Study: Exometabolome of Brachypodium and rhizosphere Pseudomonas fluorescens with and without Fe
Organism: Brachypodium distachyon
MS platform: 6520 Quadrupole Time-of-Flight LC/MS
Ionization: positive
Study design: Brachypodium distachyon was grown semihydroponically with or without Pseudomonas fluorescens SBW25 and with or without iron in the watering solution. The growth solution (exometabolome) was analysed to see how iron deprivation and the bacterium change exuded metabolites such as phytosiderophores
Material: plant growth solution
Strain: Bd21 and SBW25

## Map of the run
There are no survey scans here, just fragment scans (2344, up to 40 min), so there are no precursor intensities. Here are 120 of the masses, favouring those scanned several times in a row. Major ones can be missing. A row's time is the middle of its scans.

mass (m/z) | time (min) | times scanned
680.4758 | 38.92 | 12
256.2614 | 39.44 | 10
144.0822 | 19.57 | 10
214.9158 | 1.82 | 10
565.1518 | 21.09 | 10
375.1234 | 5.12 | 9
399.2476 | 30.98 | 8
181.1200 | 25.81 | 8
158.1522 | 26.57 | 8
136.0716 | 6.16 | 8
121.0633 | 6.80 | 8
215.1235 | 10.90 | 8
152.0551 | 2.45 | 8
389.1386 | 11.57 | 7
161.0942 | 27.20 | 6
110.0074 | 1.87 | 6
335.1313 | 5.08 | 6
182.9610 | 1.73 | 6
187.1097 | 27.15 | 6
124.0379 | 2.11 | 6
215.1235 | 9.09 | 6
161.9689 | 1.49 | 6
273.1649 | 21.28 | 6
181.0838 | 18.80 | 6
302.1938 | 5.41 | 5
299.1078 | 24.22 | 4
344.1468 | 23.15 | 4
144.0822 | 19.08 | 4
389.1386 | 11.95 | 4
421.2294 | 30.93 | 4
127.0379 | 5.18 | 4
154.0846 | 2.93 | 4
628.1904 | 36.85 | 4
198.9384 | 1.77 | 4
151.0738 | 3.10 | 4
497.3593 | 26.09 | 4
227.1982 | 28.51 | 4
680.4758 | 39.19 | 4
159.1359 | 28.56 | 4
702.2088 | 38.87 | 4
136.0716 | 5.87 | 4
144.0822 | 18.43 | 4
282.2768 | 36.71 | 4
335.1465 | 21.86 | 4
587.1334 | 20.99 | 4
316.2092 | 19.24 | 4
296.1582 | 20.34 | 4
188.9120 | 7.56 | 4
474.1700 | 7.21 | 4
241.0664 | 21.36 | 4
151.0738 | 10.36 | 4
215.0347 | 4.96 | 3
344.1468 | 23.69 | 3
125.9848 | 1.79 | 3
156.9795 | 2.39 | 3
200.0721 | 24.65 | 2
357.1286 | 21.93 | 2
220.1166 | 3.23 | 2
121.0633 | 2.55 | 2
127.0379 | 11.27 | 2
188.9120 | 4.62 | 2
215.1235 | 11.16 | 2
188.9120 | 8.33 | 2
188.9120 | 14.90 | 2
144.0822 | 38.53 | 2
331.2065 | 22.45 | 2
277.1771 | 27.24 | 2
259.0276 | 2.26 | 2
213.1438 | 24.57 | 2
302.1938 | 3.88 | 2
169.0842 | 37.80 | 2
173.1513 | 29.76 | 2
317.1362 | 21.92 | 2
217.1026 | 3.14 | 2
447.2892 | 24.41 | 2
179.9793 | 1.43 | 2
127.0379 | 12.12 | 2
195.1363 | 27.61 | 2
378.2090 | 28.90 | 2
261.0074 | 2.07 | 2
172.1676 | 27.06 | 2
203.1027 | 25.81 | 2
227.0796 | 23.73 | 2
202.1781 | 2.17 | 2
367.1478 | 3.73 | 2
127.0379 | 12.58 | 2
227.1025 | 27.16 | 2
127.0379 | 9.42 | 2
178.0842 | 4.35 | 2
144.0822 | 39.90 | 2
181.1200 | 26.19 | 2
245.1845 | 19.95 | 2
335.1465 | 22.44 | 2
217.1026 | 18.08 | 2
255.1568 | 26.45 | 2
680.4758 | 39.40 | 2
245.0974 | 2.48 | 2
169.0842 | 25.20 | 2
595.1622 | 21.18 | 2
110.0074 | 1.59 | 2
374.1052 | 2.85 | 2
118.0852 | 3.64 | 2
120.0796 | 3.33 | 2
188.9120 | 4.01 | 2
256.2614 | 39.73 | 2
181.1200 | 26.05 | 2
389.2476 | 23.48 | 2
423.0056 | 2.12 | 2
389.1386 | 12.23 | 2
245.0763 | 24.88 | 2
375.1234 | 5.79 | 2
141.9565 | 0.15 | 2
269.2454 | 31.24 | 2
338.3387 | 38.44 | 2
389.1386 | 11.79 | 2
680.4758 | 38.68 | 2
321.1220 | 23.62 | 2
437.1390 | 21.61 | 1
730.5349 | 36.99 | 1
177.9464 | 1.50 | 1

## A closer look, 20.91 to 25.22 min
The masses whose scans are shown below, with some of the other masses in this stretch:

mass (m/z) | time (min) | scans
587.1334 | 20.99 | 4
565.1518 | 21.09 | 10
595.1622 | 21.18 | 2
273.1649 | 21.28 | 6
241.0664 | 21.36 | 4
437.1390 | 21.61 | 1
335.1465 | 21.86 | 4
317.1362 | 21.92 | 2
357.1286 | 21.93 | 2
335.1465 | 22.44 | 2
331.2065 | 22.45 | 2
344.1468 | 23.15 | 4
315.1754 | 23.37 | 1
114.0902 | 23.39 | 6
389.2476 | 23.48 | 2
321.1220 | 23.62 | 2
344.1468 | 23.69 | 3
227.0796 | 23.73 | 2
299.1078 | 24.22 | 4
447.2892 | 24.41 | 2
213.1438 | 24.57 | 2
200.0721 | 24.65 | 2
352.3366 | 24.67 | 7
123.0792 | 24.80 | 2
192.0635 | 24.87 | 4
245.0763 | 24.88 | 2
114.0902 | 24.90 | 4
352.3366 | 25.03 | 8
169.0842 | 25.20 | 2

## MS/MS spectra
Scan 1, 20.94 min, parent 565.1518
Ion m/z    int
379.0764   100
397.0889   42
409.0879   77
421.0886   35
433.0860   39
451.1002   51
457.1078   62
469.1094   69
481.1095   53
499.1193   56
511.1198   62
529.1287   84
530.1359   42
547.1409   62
C26H28O14, [M+H]+: Isoschaftoside or an isomer (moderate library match). O=c1cc(-c2ccc(O)cc2)oc2c(C3OC(CO)C(O)C(O)C3O)c(O)c(C3OCC(O)C(O)C3O)c(O)c12 Could also be Schaftoside (O=c1cc(-c2ccc(O)cc2)oc2c(C3OCC(O)C(O)C3O)c(O)c(C3OC(CO)C(O)C(O)C3O)c(O)c12).
Peak formulas, by exact mass: 547.1409 C26H27O13+ (H2O lost); 530.1359 C26H26O12+•; 529.1287 C26H25O12+ (2 H2O lost); 511.1198 C26H23O11+ (3 H2O lost); 499.1193 C25H23O11+; 481.1095 C25H21O10+; 469.1094 C24H21O10+; 457.1078 C23H21O10+; 451.1002 C24H19O9+; 421.0886 C23H17O8+; 397.0889 C21H17O8+

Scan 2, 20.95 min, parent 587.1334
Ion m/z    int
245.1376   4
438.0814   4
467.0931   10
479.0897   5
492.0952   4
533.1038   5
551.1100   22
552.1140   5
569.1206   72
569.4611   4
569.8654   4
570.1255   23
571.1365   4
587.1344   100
[M+Na]+ of C26H28O14: Schaftoside, O=c1cc(-c2ccc(O)cc2)oc2c(C3OCC(O)C(O)C3O)c(O)c(C3OC(CO)C(O)C(O)C3O)c(O)c12, or an isomer much like it.
Peak formulas, by exact mass: 587.1344 C26H28NaO14+ (precursor); 569.1206 C26H26NaO13+ (H2O lost); 479.0897 C23H20NaO10+; 245.1376 C12H21O5+
Possible structures for C26H28O14 [M+Na]+ (probability): 45% Schaftoside, O=c1cc(-c2ccc(O)cc2)oc2c(C3OCC(O)C(O)C3O)c(O)c(C3OC(CO)C(O)C(O)C3O)c(O)c12; 15% Isoschaftoside, O=c1cc(-c2ccc(O)cc2)oc2c(C3OC(CO)C(O)C(O)C3O)c(O)c(C3OCC(O)C(O)C3O)c(O)c12; 14% Apigenin 6-C-glucoside 8-C-arabinoside, O=c1cc(-c2ccc(O)cc2)oc2c(C3OC(CO)C(O)C3O)c(O)c(C3OC(CO)C(O)C(O)C3O)c(O)c12; 5% O=c1cc(-c2ccc(O)cc2)oc2c(C3OC(CO)C(O)C(O)C3O)c(O)c(C3OC(CO)C(O)C3O)c(O)c12; 4% 6-C-(alpha-arabinosyl)-8-C-(beta-arabinosyl)chrysoeriol, COc1cc(-c2cc(=O)c3c(O)c(C4OCC(O)C(O)C4O)c(O)c(C4OCC(O)C(O)C4O)c3o2)ccc1O; 17% other

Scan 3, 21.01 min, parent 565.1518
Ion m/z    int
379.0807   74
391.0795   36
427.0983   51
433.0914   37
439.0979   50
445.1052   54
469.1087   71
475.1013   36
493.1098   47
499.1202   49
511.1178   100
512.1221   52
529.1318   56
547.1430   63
[M+H]+ of C26H28O14: Isoschaftoside, O=c1cc(-c2ccc(O)cc2)oc2c(C3OC(CO)C(O)C(O)C3O)c(O)c(C3OCC(O)C(O)C3O)c(O)c12, or an isomer much like it.
Peak formulas, by exact mass: 547.1430 C26H27O13+ (H2O lost); 529.1318 C26H25O12+ (2 H2O lost); 511.1178 C26H23O11+ (3 H2O lost); 499.1202 C25H23O11+; 493.1098 C26H21O10+; 469.1087 C24H21O10+; 439.0979 C23H19O9+; 433.0914 C17H21O13+; 427.0983 C22H19O9+

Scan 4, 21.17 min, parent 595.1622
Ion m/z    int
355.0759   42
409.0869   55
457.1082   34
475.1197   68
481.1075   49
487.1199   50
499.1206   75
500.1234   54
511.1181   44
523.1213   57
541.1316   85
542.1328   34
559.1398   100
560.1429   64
Composition C27H31O15+; not identified further.
Peak formulas, by exact mass: 559.1398 C27H27O13+ (2 H2O lost); 541.1316 C27H25O12+ (3 H2O lost); 523.1213 C27H23O11+; 511.1181 C26H23O11+; 499.1206 C25H23O11+; 487.1199 C24H23O11+; 481.1075 C25H21O10+; 475.1197 C23H23O11+; 457.1082 C23H21O10+; 355.0759 C19H15O7+

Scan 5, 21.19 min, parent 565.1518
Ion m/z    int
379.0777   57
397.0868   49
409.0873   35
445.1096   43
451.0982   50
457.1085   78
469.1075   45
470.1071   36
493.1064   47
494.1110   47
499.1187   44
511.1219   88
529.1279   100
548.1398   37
[M+H]+ of C26H28O14: Isoschaftoside, O=c1cc(-c2ccc(O)cc2)oc2c(C3OC(CO)C(O)C(O)C3O)c(O)c(C3OCC(O)C(O)C3O)c(O)c12, or an isomer much like it.
Peak formulas, by exact mass: 529.1279 C26H25O12+ (2 H2O lost); 511.1219 C26H23O11+ (3 H2O lost); 499.1187 C25H23O11+; 493.1064 C26H21O10+; 469.1075 C24H21O10+; 457.1085 C23H21O10+; 451.0982 C24H19O9+; 445.1096 C22H21O10+; 397.0868 C21H17O8+

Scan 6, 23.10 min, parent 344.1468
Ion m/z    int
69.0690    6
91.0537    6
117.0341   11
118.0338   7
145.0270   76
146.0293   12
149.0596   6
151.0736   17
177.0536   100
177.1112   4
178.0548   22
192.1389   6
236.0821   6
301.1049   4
Composition C19H22NO5+; not identified further.
Peak formulas, by exact mass: 301.1049 C17H17O5+ (C2H5N lost); 177.0536 C10H9O3+; 151.0736 C9H11O2+; 145.0270 C9H5O2+; 91.0537 C7H7+; 69.0690 C5H9+

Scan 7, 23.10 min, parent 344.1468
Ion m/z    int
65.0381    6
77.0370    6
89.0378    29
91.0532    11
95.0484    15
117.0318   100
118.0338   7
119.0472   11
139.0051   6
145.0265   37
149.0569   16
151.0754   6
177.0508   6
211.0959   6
Composition C19H22NO5+; not identified further.
Peak formulas, by exact mass: 211.0959 C11H15O4+; 145.0265 C9H5O2+; 119.0472 C8H7O+; 117.0318 C8H5O+; 95.0484 C6H7O+; 91.0532 C7H7+; 89.0378 C7H5+; 77.0370 C6H5+; 65.0381 C5H5+

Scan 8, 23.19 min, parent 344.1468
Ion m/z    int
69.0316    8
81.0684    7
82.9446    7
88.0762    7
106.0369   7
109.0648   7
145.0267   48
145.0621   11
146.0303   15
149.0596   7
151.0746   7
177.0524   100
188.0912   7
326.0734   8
Composition C19H22NO5+; not identified further. Class: Cinnamic acids and derivatives.
Peak formulas, by exact mass: 188.0912 C8H14NO4+; 177.0524 C10H9O3+; 151.0746 C9H11O2+; 145.0267 C9H5O2+; 109.0648 C7H9O+; 81.0684 C6H9+

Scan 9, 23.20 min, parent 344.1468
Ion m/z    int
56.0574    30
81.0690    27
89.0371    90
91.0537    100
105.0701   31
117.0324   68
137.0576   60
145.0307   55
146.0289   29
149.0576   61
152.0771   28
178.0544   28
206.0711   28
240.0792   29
Ion C19H22NO5+, likely [M+H]+ of C19H21NO5; structure open.
Peak formulas, by exact mass: 240.0792 C18H10N+; 206.0711 C15H10O+•; 149.0576 C9H9O2+; 137.0576 C8H9O2+; 117.0324 C8H5O+; 91.0537 C7H7+; 89.0371 C7H5+; 81.0690 C6H9+
Possible structures for C19H21NO5 [M+H]+ (probability): 18% n-feruloyl-3-methoxytyramine, COc1cc(C=CC(=O)NCCc2ccc(O)c(OC)c2)ccc1O; 4% COc1cc(C=CC(=O)NCC(OC)c2ccc(O)cc2)ccc1O; 3% COc1cc(C=CC(=O)NCCc2ccc(O)c(CO)c2)ccc1O; 75% other

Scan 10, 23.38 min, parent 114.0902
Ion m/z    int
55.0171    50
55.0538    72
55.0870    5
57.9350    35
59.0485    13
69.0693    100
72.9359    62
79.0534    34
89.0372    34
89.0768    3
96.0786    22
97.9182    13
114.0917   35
Composition C6H12NO+; not identified further.
Peak formulas, by exact mass: 114.0917 C6H12NO+ (precursor); 79.0534 C6H7+ (H2O + NH3 lost); 69.0693 C5H9+ (CH3NO lost); 59.0485 C3H7O+ (C3H5N lost); 55.0538 C4H7+ (C2H5NO lost); 55.0171 C3H3O+ (C3H9N lost)

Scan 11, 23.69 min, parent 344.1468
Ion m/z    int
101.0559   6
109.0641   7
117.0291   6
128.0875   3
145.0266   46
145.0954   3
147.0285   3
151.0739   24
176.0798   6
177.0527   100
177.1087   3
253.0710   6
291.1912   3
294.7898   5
Composition C19H22NO5+; not identified further.
Peak formulas, by exact mass: 177.0527 C10H9O3+; 151.0739 C9H11O2+; 145.0266 C9H5O2+; 109.0641 C7H9O+

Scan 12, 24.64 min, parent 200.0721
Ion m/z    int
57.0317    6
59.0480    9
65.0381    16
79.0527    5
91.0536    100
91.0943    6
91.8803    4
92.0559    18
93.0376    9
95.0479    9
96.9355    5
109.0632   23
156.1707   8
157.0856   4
Composition C9H14NO2S+; not identified further.
Peak formulas, by exact mass: 109.0632 C7H9O+ (C2H5NOS lost); 95.0479 C6H7O+; 91.0536 C7H7+; 79.0527 C6H7+; 65.0381 C5H5+; 59.0480 C3H7O+

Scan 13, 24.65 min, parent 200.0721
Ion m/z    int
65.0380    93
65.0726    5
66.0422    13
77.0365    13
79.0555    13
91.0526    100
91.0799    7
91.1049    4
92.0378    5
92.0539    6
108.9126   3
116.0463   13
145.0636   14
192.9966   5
Composition C9H14NO2S+; not identified further.
Peak formulas, by exact mass: 91.0526 C7H7+; 65.0380 C5H5+

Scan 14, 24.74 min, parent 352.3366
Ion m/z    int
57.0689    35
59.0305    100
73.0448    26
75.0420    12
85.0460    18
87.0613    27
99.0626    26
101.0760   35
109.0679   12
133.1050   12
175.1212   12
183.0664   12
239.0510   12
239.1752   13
By mass alone: 57.0689 C4H9+.

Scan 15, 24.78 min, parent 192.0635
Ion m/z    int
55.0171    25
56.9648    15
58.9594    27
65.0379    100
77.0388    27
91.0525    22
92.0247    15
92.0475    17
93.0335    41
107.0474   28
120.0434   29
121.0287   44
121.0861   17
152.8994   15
Ion C10H10NO3+, likely [M+H]+ of C10H9NO3; structure open.
Peak formulas, by exact mass: 120.0434 C7H6NO+ (C3H4O2 lost); 107.0474 C7H7O+ (C3H3NO2 lost); 93.0335 C6H5O+ (C4H5NO2 lost); 92.0247 C6H4O+•; 91.0525 C7H7+; 77.0388 C6H5+; 65.0379 C5H5+; 55.0171 C3H3O+

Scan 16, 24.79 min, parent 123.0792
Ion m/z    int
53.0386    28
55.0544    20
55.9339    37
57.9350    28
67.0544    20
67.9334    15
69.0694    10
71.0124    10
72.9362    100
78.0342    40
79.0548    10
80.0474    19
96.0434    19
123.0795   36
Best ion formula, uncertain: C8H11O+. A better scan would help confirm this. Much of the strong signal is not assigned to this ion.

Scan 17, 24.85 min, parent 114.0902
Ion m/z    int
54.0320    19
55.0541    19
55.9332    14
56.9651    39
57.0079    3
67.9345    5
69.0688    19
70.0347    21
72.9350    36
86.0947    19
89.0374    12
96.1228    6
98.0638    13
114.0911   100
Ion C6H12NO+, likely [M+H]+ of C6H11NO; structure open.

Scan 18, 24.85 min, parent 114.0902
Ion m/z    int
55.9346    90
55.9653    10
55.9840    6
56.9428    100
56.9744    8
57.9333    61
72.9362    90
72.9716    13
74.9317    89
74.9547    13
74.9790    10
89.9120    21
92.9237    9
Best ion formula, uncertain: C6H12NO+. Much of the strong signal is not assigned to this ion.

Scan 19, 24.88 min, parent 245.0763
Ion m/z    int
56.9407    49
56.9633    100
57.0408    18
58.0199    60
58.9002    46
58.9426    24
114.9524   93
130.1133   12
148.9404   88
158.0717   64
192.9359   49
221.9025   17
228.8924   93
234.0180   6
Best ion formula, uncertain: C12H14NaO4+. A better scan would help confirm this. Much of the strong signal is not assigned to this ion.

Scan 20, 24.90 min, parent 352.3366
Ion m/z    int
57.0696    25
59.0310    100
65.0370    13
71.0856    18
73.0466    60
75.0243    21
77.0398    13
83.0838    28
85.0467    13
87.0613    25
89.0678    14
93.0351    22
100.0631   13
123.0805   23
By mass alone: 123.0805 C8H11O+, 83.0838 C6H11+, 71.0856 C5H11+, 57.0696 C4H9+.

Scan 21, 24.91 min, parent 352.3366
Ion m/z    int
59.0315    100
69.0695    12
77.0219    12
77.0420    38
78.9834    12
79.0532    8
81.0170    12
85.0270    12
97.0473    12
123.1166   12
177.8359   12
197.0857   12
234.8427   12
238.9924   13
By mass alone: 123.1166 C9H15+, 85.0270 C4H5O2+, 79.0532 C6H7+, 77.0219 C2H5O3+, 69.0695 C5H9+.

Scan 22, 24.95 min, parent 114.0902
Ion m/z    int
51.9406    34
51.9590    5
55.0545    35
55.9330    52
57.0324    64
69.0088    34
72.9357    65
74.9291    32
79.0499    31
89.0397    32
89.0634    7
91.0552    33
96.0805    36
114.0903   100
Ion C6H12NO+, likely [M+H]+ of C6H11NO; structure open. Much of the strong signal is not assigned to this ion.

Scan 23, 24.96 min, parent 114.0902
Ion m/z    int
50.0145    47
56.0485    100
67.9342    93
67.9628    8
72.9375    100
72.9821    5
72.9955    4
Ion C6H12NO+, likely [M+H]+ of C6H11NO; structure open. Much of the strong signal is not assigned to this ion.

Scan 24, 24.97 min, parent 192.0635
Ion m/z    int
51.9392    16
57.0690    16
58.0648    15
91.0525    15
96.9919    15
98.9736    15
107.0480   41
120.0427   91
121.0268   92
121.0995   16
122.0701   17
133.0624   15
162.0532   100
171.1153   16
Ion C10H10NO3+, likely [M+H]+ of C10H9NO3; structure open.
Peak formulas, by exact mass: 162.0532 C9H8NO2+ (CH2O lost); 121.0268 C7H5O2+ (C3H5NO lost); 120.0427 C7H6NO+ (C3H4O2 lost); 107.0480 C7H7O+ (C3H3NO2 lost); 96.9919 C4HO3+ (C6H9N lost); 91.0525 C7H7+

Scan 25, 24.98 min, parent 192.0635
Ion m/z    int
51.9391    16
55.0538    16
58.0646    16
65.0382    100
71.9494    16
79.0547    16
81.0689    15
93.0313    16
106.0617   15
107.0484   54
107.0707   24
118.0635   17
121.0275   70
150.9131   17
Ion C10H10NO3+, likely [M+H]+ of C10H9NO3; structure open.
Peak formulas, by exact mass: 121.0275 C7H5O2+ (C3H5NO lost); 118.0635 C8H8N+ (C2H2O3 lost); 107.0484 C7H7O+ (C3H3NO2 lost); 65.0382 C5H5+; 55.0538 C4H7+

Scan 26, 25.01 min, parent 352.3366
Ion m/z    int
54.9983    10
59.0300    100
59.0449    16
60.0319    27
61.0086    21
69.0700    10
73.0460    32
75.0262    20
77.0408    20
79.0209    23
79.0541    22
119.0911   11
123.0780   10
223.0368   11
By mass alone: 79.0541 C6H7+, 69.0700 C5H9+.

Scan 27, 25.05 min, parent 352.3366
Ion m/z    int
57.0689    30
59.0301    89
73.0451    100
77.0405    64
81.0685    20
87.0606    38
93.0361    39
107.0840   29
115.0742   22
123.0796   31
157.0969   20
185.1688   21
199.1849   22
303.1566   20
By mass alone: 107.0840 C8H11+, 81.0685 C6H9+, 57.0689 C4H9+.

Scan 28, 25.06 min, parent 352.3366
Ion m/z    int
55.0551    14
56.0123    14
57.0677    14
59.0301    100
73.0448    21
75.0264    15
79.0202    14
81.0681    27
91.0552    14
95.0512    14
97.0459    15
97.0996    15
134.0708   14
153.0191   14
By mass alone: 97.0996 C7H13+, 56.0123 C2H2NO+.

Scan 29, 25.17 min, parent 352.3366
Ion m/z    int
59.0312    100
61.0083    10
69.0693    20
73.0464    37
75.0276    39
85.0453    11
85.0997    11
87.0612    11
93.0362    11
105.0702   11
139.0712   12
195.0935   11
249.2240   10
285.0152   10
By mass alone: 85.0997 C6H13+, 69.0693 C5H9+.

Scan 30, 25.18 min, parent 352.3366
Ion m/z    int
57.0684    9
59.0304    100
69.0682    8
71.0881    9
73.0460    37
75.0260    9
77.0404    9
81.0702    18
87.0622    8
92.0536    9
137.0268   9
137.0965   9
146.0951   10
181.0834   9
By mass alone: 146.0951 C10H12N+, 81.0702 C6H9+, 69.0682 C5H9+, 57.0684 C4H9+.

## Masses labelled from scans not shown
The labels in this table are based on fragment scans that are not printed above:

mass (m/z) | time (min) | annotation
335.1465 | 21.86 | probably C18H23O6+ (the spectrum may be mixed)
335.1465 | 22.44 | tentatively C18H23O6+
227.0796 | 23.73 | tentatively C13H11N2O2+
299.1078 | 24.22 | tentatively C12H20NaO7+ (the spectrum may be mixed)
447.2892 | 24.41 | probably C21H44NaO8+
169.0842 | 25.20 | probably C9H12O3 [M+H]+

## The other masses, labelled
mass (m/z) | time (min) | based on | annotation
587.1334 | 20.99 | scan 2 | Schaftoside or an isomer, C26H28O14 [M+Na]+
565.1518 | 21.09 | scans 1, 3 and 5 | Isoschaftoside or an isomer, C26H28O14 [M+H]+
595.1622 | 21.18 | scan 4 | C27H31O15+
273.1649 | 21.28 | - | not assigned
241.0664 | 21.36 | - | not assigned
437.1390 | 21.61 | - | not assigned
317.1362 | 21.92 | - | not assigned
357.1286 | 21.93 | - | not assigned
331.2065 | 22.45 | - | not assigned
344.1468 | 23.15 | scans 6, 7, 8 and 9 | probably C19H21NO5 [M+H]+
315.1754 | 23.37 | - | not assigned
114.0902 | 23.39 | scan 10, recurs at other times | C6H12NO+ (perhaps background, or a peak's tail)
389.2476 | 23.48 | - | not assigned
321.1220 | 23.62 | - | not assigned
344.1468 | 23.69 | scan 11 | C19H22NO5+
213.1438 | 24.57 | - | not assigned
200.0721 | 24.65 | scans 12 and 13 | C9H14NO2S+
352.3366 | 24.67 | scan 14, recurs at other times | not assigned (perhaps background, or a peak's tail)
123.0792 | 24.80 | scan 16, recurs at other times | tentatively C8H11O+ (the spectrum may be mixed) (perhaps background, or a peak's tail)
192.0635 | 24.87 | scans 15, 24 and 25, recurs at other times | probably C10H9NO3 [M+H]+ (perhaps background, or a peak's tail)
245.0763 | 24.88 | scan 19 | tentatively C12H14NaO4+ (the spectrum may be mixed)
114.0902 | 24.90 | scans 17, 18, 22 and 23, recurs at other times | probably C6H11NO [M+H]+ (perhaps background, or a peak's tail)
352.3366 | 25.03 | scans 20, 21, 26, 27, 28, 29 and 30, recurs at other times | not assigned (perhaps background, or a peak's tail)